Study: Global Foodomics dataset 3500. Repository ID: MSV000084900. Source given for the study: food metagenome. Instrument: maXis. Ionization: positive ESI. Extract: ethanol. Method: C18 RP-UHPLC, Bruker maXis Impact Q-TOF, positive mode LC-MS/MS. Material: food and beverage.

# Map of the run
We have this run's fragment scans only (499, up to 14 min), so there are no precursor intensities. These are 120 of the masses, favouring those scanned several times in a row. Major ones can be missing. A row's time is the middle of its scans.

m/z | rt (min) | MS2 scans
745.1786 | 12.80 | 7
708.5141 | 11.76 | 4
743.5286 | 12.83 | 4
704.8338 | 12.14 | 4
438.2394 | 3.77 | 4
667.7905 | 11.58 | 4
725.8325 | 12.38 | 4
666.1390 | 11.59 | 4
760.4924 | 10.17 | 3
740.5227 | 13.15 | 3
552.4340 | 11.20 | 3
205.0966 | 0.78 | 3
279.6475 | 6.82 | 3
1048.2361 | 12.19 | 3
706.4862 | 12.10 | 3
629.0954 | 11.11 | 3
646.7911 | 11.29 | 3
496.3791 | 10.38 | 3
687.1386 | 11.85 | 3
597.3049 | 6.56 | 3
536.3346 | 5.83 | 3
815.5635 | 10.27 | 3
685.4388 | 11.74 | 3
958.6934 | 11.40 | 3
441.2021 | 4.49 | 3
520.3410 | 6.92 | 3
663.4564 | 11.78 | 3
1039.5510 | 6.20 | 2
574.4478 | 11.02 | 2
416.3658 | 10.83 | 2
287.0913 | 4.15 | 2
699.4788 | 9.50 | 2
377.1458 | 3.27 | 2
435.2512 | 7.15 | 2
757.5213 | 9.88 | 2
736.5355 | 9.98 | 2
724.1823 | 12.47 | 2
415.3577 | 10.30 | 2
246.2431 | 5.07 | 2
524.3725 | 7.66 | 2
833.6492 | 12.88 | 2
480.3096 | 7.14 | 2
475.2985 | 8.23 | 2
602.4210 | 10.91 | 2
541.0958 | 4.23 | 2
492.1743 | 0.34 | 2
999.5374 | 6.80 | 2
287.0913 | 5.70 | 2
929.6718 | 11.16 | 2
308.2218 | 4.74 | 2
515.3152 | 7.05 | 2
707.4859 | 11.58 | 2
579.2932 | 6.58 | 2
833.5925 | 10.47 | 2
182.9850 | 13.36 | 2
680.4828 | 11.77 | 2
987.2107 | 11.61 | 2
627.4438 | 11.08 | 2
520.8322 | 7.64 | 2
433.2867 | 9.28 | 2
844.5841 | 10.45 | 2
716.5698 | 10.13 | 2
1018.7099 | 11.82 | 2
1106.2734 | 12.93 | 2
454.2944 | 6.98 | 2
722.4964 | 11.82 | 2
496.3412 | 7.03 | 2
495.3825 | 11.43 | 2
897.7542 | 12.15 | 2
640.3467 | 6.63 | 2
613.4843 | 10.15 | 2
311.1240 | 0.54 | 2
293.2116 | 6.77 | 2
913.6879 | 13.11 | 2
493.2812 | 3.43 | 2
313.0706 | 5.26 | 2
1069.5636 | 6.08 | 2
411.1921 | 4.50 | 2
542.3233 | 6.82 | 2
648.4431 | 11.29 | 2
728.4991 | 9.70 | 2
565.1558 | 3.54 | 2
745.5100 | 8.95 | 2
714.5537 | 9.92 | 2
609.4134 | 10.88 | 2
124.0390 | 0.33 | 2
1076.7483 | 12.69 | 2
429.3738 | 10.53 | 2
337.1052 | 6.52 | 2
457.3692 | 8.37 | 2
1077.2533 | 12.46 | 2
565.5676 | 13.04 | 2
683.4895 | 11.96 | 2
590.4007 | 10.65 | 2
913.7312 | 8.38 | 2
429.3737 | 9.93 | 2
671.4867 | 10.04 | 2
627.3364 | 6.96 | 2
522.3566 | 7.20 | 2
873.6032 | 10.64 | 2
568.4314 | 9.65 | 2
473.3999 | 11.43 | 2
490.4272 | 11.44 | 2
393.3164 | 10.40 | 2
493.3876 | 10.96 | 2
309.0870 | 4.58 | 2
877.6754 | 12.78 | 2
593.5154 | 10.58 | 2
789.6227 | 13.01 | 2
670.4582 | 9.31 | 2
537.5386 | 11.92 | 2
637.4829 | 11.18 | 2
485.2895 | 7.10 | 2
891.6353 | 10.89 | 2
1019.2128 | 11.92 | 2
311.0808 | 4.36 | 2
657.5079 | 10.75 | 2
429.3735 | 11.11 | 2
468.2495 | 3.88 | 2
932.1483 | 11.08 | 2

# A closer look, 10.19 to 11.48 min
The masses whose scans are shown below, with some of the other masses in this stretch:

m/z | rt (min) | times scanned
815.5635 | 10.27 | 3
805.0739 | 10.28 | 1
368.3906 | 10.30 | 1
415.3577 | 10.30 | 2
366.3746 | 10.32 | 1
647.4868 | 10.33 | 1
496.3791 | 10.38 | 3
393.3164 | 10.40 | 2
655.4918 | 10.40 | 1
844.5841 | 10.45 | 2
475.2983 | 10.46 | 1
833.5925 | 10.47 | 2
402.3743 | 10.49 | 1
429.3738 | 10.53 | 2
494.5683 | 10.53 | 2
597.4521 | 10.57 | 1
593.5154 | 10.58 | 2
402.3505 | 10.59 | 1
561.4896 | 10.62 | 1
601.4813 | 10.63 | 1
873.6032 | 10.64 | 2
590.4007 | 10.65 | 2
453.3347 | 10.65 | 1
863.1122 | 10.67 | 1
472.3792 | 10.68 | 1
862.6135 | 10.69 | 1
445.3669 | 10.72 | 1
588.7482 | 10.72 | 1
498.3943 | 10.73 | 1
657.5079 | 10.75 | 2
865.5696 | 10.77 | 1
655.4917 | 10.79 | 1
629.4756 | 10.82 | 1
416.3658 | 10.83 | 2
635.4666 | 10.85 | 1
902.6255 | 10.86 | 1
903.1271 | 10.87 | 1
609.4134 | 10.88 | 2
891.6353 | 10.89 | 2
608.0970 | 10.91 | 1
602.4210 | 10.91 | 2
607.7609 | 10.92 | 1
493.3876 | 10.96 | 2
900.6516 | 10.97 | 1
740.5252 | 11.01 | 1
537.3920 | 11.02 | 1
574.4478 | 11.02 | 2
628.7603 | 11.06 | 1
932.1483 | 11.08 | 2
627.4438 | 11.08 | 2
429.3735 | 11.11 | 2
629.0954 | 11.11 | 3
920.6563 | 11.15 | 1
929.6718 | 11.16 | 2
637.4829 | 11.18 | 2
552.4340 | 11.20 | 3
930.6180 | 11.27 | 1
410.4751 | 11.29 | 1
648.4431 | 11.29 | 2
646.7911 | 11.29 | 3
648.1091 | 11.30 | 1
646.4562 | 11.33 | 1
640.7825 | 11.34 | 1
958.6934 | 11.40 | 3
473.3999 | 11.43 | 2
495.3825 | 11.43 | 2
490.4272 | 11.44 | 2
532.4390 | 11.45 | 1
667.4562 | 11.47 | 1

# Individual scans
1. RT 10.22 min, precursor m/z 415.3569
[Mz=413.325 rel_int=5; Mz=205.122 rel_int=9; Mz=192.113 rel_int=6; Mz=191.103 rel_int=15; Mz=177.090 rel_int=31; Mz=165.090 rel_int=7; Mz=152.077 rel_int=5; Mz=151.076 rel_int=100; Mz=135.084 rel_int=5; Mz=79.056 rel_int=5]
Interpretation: Tentative composition C28H47O2+. Estimated probability 0.87. Likely class: Prenol lipids.
Ranked candidates for C28H46O2 [M+H]+:
  CC(C)=CCCC(C)CCCC(C)CCCC1(C)CCc2cc(O)c(C)c(C)c2O1: 0.28
  CC(C)=CCCC(C)CCCC(C)CCCC1(C)CCc2c(C)c(O)cc(C)c2O1: 0.13
  something else: 0.59
Peak assignments:
  205.122: C13H17O2+
  177.090: C11H13O2+
  151.076: C9H11O2+

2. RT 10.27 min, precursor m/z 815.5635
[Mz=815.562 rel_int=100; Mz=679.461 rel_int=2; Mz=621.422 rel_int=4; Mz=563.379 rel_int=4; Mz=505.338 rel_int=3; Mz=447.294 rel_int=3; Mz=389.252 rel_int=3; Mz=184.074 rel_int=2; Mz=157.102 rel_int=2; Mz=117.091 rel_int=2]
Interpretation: By mass alone: 157.102 C12H13+.

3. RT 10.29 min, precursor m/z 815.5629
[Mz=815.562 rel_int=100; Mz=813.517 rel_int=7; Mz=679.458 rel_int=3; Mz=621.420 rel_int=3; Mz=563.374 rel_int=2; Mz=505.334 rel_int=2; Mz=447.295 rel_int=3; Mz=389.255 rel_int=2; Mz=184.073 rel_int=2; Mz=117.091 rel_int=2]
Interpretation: Unassigned.

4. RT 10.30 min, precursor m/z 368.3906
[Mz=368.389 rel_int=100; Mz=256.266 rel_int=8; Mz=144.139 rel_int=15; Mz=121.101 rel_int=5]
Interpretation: Composition C24H50NO+; not identified further. Estimated probability 0.92.
Peak assignments:
  368.389: C24H50NO+ precursor
  144.139: C8H18NO+
  121.101: C9H13+

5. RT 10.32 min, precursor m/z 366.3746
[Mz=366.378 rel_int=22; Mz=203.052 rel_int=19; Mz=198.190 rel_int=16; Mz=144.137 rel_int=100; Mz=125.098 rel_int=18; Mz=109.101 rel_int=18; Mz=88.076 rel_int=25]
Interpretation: Composition C24H48NO+; not identified further. This scan alone may not settle the call. Estimated probability 0.94.
Peak assignments:
  144.137: C8H18NO+
  109.101: C8H13+
  88.076: C4H10NO+

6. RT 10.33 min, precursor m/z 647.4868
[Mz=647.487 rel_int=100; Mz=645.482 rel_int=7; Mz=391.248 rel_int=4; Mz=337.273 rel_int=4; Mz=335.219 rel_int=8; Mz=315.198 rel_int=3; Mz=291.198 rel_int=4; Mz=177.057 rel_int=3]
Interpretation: Tentative composition C37H68NaO7+. This scan alone may not settle the call. Estimated probability 0.72.
Peak assignments:
  391.248: C21H36NaO5+
  315.198: C20H27O3+

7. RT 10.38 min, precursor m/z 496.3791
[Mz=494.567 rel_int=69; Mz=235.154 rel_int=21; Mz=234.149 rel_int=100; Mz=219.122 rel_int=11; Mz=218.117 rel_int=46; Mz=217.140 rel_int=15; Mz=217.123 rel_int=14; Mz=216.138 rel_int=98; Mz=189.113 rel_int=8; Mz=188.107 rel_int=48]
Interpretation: Tentative composition C32H50NO3+. This scan alone may not settle the call. Estimated probability 0.74.
Peak assignments:
  234.149: C14H20NO2+
  218.117: C13H16NO2+
  217.123: C14H17O2+
  216.138: C14H18NO+
  188.107: C12H14NO+

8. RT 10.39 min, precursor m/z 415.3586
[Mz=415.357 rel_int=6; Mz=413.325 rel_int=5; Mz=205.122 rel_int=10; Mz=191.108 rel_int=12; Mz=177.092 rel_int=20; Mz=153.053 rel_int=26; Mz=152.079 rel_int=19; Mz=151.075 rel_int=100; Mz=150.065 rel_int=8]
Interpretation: Tentative formulas, best first: C28H47O2+ 0.50.

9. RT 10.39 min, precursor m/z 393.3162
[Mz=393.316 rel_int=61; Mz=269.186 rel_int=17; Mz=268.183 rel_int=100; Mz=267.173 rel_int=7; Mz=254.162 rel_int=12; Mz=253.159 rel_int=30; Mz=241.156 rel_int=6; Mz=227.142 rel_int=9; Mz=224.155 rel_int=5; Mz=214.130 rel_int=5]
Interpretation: Tentative formulas, best first: C28H41O+ 0.81. Under C28H41O+: fragment formulas: 267.173 C19H23O+, 253.159 C18H21O+, 227.142 C16H19O+.

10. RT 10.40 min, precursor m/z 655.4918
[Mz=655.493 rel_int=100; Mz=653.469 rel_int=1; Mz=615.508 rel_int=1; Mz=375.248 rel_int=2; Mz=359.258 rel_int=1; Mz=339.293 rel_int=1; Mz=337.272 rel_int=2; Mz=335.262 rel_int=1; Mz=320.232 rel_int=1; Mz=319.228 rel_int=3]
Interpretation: C39H68NaO6+; most likely C39H68O6 as [M+Na]+. No structure assigned. Estimated probability 0.74.
Peak assignments:
  655.493: C39H68NaO6+ precursor
  375.248: C21H36NaO4+
  319.228: C20H31O3+

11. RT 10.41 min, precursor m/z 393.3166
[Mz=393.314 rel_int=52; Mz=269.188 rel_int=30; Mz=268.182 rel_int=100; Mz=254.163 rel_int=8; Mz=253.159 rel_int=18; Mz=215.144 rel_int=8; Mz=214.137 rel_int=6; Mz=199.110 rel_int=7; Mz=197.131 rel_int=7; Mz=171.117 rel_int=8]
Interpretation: Tentative formulas, best first: C28H41O+ 0.81. Under C28H41O+: peaks explained: 269.188 C19H25O+, 253.159 C18H21O+, 215.144 C15H19O+, 199.110 C14H15O+, 171.117 C13H15+.

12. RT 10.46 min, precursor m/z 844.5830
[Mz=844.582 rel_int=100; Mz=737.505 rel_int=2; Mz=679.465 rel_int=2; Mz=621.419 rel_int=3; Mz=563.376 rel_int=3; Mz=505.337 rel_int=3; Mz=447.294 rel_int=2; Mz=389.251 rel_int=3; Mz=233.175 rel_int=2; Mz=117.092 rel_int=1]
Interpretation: No confident match or formula.

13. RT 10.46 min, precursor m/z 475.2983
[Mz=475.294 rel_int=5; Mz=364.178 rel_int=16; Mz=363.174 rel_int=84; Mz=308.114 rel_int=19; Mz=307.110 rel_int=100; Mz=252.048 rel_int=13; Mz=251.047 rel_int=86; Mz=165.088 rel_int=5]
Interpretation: C28H44O4P+; most likely C28H43O4P as [M+H]+. No structure assigned. Estimated probability 0.90. Likely class: Organic phosphoric acids and derivatives.
Peak assignments:
  475.294: C28H44O4P+ precursor
  363.174: C20H28O4P+
  307.110: C16H20O4P+

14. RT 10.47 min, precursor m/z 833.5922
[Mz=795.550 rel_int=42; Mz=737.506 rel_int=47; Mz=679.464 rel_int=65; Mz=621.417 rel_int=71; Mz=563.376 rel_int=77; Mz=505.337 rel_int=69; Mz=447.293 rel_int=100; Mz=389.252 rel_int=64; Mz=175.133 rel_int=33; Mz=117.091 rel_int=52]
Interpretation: A weak lead: PC 40:7, C48H82NO8P, [M+H]+. The selected precursor is its M+1 isotope peak. Estimated probability 0.60.

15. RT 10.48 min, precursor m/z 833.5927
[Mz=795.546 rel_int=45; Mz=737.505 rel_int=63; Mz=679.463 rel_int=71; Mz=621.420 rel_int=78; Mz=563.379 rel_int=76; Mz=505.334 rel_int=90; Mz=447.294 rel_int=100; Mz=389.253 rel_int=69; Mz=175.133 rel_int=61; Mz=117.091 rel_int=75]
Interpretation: Tentative composition C48H83NO8P+. The selected precursor is its M+1 isotope peak.

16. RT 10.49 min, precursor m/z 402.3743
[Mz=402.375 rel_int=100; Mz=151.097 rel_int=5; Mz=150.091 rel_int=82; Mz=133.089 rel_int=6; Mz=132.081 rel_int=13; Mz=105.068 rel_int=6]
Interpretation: C27H48NO+; most likely C27H47NO as [M+H]+. No structure assigned. Estimated probability 0.77.
Ranked candidates for C27H47NO [M+H]+:
  N-octadecyl-3-phenylpropanamide, CCCCCCCCCCCCCCCCCCNC(=O)CCc1ccccc1: 0.18
  CCCCCCCCCCCCCCCCCCNC(=O)c1ccc(CC)cc1 (in silico): 0.11
  something else: 0.71
Peak assignments:
  402.375: C27H48NO+ precursor
  150.091: C9H12NO+
  132.081: C9H10N+

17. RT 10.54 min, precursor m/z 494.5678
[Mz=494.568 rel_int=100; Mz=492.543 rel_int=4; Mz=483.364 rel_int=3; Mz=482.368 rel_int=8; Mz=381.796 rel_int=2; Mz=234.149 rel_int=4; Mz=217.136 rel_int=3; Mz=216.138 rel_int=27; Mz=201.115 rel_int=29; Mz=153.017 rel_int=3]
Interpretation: Tentative composition C34H72N+. This scan alone may not settle the call.

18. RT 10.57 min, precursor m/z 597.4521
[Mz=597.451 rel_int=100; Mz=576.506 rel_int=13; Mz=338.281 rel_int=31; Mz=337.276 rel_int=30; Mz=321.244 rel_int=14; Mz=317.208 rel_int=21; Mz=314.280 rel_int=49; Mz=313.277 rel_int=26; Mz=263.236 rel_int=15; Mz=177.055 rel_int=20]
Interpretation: Unknown.

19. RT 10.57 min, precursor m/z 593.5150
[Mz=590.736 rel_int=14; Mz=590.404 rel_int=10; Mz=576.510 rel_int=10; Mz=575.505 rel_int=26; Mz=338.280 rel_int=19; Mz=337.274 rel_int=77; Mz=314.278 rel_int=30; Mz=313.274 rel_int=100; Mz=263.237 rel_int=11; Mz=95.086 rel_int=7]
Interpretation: Tentative composition C37H69O5+.
Peak assignments:
  575.505: C37H67O4+ (loss of H2O)
  337.274: C21H37O3+
  313.274: C19H37O3+
  263.237: C18H31O+
  95.086: C7H11+

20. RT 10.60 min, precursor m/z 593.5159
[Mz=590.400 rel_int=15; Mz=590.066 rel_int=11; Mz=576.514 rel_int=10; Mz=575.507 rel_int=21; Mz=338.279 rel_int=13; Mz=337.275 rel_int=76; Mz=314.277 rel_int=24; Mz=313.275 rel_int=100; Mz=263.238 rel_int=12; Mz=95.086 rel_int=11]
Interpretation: Tentative composition C37H69O5+.
Peak assignments:
  576.514: C37H68O4+•
  575.507: C37H67O4+ (loss of H2O)
  337.275: C21H37O3+
  313.275: C19H37O3+
  263.238: C18H31O+
  95.086: C7H11+

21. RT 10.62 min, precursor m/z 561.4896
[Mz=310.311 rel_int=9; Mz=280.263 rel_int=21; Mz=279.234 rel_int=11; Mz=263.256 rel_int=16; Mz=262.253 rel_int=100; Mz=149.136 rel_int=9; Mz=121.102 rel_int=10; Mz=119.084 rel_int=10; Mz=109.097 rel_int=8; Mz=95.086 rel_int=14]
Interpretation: Tentative composition C36H65O4+. This spectrum alone may not be enough to confirm it. Some main peaks are unassigned, so the spectrum may be mixed.

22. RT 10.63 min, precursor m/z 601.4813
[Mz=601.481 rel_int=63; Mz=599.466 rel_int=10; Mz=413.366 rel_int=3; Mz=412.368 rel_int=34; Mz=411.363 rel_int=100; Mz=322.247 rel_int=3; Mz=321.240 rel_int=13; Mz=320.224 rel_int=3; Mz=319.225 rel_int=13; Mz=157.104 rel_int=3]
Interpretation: Tentative composition C36H66NaO5+. This scan alone may not settle the call. Estimated probability 0.66.
Ranked candidates for C36H66O5 [M+Na]+:
  CCCCCCC(O)CC=CCCCCCCCC(=O)OC(=O)CCCCCCCC=CCC(O)CCCCCC: 0.13
  12-[(12R)-12-hydroxyoctadec-9-enoyl]oxyoctadec-2-enoic acid, CCCCCCC(O)CC=CCCCCCCCC(=O)OC(CCCCCC)CCCCCCCCC=CC(=O)O: 0.04
  CCCCCCC(CC=CCCCCCCCC(=O)O)OC(CC=CCCCCCCCC(=O)O)CCCCCC: 0.03
  CCCCCC=CCCC(CCCCCCCC(=O)O)OC(CCC=CCCCCC)CCCCCCCC(=O)O: 0.03
  something else: 0.77
Peak assignments:
  601.481: C36H66NaO5+ precursor
  411.363: C27H48NaO+
  321.240: C18H34NaO3+

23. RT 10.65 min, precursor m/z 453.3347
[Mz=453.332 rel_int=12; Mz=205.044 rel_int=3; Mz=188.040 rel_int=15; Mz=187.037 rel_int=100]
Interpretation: Tentative composition C28H46NaO3+. Estimated probability 0.58.
Ranked candidates for C28H46O3 [M+Na]+:
  Cc1c(O)cc2c(c1C=O)OC(C)(CCCC(C)CCCC(C)CCCC(C)C)CC2: 0.11
  Cc1cc(O)c(C=O)c2c1OC(C)(CCCC(C)CCCC(C)CCCC(C)C)CC2: 0.10
  CC(=O)c1c(O)ccc2c1OC(C)(CCCC(C)CCCC(C)CCCC(C)C)CC2: 0.06
  CC(=O)c1cc2c(cc1O)OC(C)(CCCC(C)CCCC(C)CCCC(C)C)CC2: 0.04
  something else: 0.69
Peak assignments:
  453.332: C28H46NaO3+ precursor
  187.037: C9H8NaO3+

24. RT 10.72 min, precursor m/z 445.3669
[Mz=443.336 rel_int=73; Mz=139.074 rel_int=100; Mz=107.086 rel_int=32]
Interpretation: Composition C29H49O3+; not identified further. This scan alone may not settle the call. Estimated probability 0.96.
Ranked candidates for C29H48O3 [M+H]+:
  Cc1c(C)c2c(c(C=O)c1O)CCC(C)(CCCC(C)CCCC(C)CCCC(C)C)O2: 0.07
  CC(=CCC1=C(C)C(=O)C2(C)OC2(C)C1=O)CCCC(C)CCCC(C)CCCC(C)C: 0.03
  something else: 0.90
Peak assignments:
  139.074: C8H11O2+
  107.086: C8H11+

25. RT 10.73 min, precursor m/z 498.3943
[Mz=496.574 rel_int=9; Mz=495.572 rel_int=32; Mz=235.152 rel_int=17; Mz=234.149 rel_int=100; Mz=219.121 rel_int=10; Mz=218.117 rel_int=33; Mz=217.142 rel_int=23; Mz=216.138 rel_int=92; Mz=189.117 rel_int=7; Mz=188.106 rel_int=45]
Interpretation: Tentative composition C32H52NO3+. Estimated probability 0.59.
Peak assignments:
  234.149: C14H20NO2+
  218.117: C13H16NO2+
  216.138: C14H18NO+
  188.106: C12H14NO+

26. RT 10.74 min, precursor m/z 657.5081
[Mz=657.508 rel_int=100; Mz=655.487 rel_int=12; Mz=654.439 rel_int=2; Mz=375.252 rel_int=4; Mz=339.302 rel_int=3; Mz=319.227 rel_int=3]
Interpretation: Tentative composition C39H70NaO6+. This scan alone may not settle the call.

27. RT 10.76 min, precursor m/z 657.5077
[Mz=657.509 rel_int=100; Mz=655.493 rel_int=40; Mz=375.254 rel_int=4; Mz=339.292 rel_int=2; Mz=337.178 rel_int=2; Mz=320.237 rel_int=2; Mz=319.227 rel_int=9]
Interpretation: Composition C39H70NaO6+; not identified further.

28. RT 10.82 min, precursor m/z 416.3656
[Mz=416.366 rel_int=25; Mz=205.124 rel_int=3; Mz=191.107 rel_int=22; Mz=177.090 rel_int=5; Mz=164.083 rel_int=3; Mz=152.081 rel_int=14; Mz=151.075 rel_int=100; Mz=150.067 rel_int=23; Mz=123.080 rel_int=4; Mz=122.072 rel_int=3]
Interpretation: Tentative formulas, best first: C26H46N3O+ 0.18; C24H51NO2P+ 0.08.

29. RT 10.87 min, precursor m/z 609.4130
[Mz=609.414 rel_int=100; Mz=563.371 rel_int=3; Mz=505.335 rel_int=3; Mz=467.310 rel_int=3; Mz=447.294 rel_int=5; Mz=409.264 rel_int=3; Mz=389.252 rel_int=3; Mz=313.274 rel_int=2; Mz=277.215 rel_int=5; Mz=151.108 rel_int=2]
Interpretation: Mass differences fit C2H6O to 563.371.

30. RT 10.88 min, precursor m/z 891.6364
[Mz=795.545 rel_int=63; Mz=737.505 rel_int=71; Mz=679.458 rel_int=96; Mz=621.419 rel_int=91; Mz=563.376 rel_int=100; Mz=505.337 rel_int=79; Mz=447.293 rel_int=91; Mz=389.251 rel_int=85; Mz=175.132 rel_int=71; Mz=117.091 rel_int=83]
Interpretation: Likely siloxane background ion. This scan alone may not settle the call. Estimated probability 0.92.

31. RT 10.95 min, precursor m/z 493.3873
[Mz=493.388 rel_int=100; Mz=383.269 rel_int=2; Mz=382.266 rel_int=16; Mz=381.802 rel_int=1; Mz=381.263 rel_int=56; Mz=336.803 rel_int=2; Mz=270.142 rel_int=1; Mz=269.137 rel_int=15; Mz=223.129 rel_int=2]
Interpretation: C28H54NaO5+; most likely C28H54O5 as [M+Na]+. No structure assigned. Estimated probability 0.84.
Ranked candidates for C28H54O5 [M+Na]+:
  2-ethylhexyl 6-[6-(2-ethylhexoxy)-6-oxohexoxy]hexanoate, CCCCC(CC)COC(=O)CCCCCOCCCCCC(=O)OCC(CC)CCCC: 0.21
  CCCCC(CC)COC(=O)CC(OCC(CC)CCCC)C(=O)OCC(CC)CCCC (in silico): 0.03
  something else: 0.76
Peak assignments:
  493.388: C28H54NaO5+ precursor
  381.263: C20H38NaO5+

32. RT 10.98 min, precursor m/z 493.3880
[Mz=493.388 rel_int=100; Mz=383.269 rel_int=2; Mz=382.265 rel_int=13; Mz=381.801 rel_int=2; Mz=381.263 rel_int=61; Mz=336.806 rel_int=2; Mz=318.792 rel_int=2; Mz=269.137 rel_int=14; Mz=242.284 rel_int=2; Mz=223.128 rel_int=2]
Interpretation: Tentative formulas, best first: C30H53O5+ 0.40.

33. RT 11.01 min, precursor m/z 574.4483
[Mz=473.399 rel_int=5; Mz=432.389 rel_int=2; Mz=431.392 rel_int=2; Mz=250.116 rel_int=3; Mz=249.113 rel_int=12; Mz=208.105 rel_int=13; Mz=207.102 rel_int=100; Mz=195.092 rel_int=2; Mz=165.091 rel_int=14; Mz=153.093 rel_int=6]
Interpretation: C35H60NO5+; most likely C35H56O5 as [M+NH4]+. No structure assigned. This scan alone may not settle the call. Estimated probability 0.91.
Peak assignments:
  473.399: C31H53O3+
  249.113: C14H17O4+
  207.102: C12H15O3+
  165.091: C10H13O2+

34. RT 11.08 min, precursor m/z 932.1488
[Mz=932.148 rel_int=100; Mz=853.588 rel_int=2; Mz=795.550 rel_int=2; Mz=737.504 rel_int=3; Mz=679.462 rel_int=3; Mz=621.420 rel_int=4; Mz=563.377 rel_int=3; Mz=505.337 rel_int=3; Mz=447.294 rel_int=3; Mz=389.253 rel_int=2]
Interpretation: Unassigned.

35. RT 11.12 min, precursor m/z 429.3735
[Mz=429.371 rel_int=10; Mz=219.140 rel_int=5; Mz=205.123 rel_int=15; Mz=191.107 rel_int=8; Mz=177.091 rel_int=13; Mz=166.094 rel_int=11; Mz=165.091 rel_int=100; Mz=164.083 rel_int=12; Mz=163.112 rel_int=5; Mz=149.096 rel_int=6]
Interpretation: C29H49O2+; most likely C29H48O2 as [M+H]+. No structure assigned. Estimated probability 0.74. Likely class: Prenol lipids.
Peak assignments:
  429.371: C29H49O2+ precursor
  205.123: C13H17O2+
  191.107: C12H15O2+
  177.091: C11H13O2+
  165.091: C10H13O2+
  164.083: C10H12O2+•
  163.112: C11H15O+
  149.096: C10H13O+

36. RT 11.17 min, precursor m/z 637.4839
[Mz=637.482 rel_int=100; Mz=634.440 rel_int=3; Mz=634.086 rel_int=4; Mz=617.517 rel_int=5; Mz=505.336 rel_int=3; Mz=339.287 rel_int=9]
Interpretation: Tentative composition C39H66NaO5+. This scan alone may not settle the call.

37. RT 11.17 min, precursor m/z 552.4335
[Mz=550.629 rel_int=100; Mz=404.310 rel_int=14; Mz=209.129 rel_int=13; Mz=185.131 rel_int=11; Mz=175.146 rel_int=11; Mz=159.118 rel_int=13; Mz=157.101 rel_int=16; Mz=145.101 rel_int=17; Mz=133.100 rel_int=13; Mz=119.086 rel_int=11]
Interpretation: By mass alone: 157.101 C12H13+, 145.101 C11H13+, 119.086 C9H11+.

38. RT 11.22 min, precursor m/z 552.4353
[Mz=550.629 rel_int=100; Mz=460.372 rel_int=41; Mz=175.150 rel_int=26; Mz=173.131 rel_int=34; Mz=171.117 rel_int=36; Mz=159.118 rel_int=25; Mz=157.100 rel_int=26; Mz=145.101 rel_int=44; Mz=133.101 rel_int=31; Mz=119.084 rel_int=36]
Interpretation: By mass alone: 171.117 C13H15+, 145.101 C11H13+, 133.101 C10H13+.

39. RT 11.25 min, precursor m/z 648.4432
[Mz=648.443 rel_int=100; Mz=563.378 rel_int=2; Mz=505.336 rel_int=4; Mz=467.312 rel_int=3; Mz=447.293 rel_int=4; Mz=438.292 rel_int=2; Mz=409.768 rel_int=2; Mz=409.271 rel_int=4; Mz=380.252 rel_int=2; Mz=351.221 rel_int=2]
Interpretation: Tentative composition C39H63NNaO3S+. This scan alone may not settle the call.

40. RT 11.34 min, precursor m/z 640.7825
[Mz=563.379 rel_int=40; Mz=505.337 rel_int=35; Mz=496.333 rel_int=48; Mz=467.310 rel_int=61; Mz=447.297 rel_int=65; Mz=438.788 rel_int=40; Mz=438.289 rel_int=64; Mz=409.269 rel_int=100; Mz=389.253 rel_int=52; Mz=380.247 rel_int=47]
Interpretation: No confident match or formula.

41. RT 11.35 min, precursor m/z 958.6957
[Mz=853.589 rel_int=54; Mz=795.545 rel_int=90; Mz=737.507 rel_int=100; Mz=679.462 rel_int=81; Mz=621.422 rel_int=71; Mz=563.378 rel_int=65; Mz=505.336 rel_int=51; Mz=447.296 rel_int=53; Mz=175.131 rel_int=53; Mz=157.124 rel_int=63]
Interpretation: No annotation.

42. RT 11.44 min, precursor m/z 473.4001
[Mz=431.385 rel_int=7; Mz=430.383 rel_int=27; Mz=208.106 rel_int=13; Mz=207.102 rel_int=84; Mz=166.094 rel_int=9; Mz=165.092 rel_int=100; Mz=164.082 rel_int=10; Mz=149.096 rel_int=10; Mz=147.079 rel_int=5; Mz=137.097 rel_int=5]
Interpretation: Level 3: C31H52O3 | [M+H]+ | alpha-TOCHOPHERYL ACETATE or isomer | CC(=O)Oc1c(C)c(C)c2c(c1C)CCC(C)(CCCC(C)CCCC(C)CCCC(C)C)O2 Branching and double-bond position are not determined by this spectrum. Class: Lipids and lipid-like molecules > Prenol lipids.
Peak assignments:
  207.102: C12H15O3+
  165.092: C10H13O2+
  149.096: C10H13O+
  137.097: C9H13O+

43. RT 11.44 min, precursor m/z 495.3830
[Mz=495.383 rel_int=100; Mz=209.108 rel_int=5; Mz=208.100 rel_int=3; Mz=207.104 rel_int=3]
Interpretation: Comes out with scan 42, and together they fit one molecule, C31H52O3, as [M+H]+ there and [M+Na]+ here. So this ion is probably C31H52NaO3+.

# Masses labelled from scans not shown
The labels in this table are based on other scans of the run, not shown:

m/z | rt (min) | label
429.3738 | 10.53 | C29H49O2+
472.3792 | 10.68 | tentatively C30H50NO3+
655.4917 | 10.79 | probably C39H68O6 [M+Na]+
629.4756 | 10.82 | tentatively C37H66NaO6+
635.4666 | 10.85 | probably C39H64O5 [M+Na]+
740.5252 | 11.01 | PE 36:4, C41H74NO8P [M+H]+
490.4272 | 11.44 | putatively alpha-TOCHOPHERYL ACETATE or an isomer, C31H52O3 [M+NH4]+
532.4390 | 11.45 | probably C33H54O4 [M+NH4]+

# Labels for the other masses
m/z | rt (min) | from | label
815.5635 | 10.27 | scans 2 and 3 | unknown
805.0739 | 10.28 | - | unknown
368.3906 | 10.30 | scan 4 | C24H50NO+
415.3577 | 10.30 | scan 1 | tentatively C28H47O2+
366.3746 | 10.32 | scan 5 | probably C24H48NO+
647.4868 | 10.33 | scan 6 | tentatively C37H68NaO7+
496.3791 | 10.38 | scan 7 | tentatively C32H50NO3+
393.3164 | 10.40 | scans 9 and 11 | unknown
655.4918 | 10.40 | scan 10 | probably C39H68O6 [M+Na]+
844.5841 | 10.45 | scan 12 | unknown
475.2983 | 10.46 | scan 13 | probably C28H43O4P [M+H]+
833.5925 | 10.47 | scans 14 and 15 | perhaps an isotope peak of C48H83NO8P+
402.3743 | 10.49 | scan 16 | probably C27H47NO [M+H]+
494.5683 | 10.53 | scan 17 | tentatively C34H72N+
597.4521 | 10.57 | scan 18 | unknown
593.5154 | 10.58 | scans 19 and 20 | tentatively C37H69O5+
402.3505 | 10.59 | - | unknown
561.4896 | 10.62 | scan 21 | tentatively C36H65O4+ (the spectrum may be mixed)
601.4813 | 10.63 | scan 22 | tentatively C36H66NaO5+
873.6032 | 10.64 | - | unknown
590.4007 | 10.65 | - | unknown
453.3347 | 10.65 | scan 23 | tentatively C28H46NaO3+
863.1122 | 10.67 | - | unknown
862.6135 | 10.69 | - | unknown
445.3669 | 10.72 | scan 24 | probably C29H49O3+
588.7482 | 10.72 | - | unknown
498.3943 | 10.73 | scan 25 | tentatively C32H52NO3+
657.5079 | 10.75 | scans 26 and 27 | tentatively C39H70NaO6+
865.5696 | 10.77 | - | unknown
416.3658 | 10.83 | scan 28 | unknown
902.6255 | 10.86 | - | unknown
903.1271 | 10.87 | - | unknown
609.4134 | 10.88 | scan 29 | unknown
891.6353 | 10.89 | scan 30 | probably a siloxane background ion
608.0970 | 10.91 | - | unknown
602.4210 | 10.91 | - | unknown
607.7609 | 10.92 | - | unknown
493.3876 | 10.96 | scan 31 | probably C28H54O5 [M+Na]+
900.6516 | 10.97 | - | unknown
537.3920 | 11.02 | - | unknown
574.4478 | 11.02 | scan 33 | probably C35H56O5 [M+NH4]+
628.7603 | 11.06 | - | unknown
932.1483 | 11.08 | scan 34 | unknown
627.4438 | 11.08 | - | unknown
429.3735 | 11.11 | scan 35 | probably C29H48O2 [M+H]+
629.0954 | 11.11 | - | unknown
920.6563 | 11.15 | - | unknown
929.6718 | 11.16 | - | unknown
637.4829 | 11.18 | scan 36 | tentatively C39H66NaO5+
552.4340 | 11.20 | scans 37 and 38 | unknown
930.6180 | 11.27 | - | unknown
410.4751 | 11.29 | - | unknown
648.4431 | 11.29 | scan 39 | tentatively C39H63NNaO3S+
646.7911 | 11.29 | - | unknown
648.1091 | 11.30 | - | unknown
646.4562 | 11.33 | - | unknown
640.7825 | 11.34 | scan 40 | unknown
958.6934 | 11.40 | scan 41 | unknown
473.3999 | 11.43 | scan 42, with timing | probably [M+H]+ of the molecule that gives 490.4272 (putatively alpha-TOCHOPHERYL ACETATE or an isomer)
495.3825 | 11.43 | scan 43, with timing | probably [M+Na]+ of the molecule that gives 490.4272 (putatively alpha-TOCHOPHERYL ACETATE or an isomer)
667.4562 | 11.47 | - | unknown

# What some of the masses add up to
- At 11.44 min, 3 masses probably come from one molecule, putatively alpha-TOCHOPHERYL ACETATE or an isomer (C31H52O3): 490.4272 [M+NH4]+, 473.3999 [M+H]+ and 495.3825 [M+Na]+.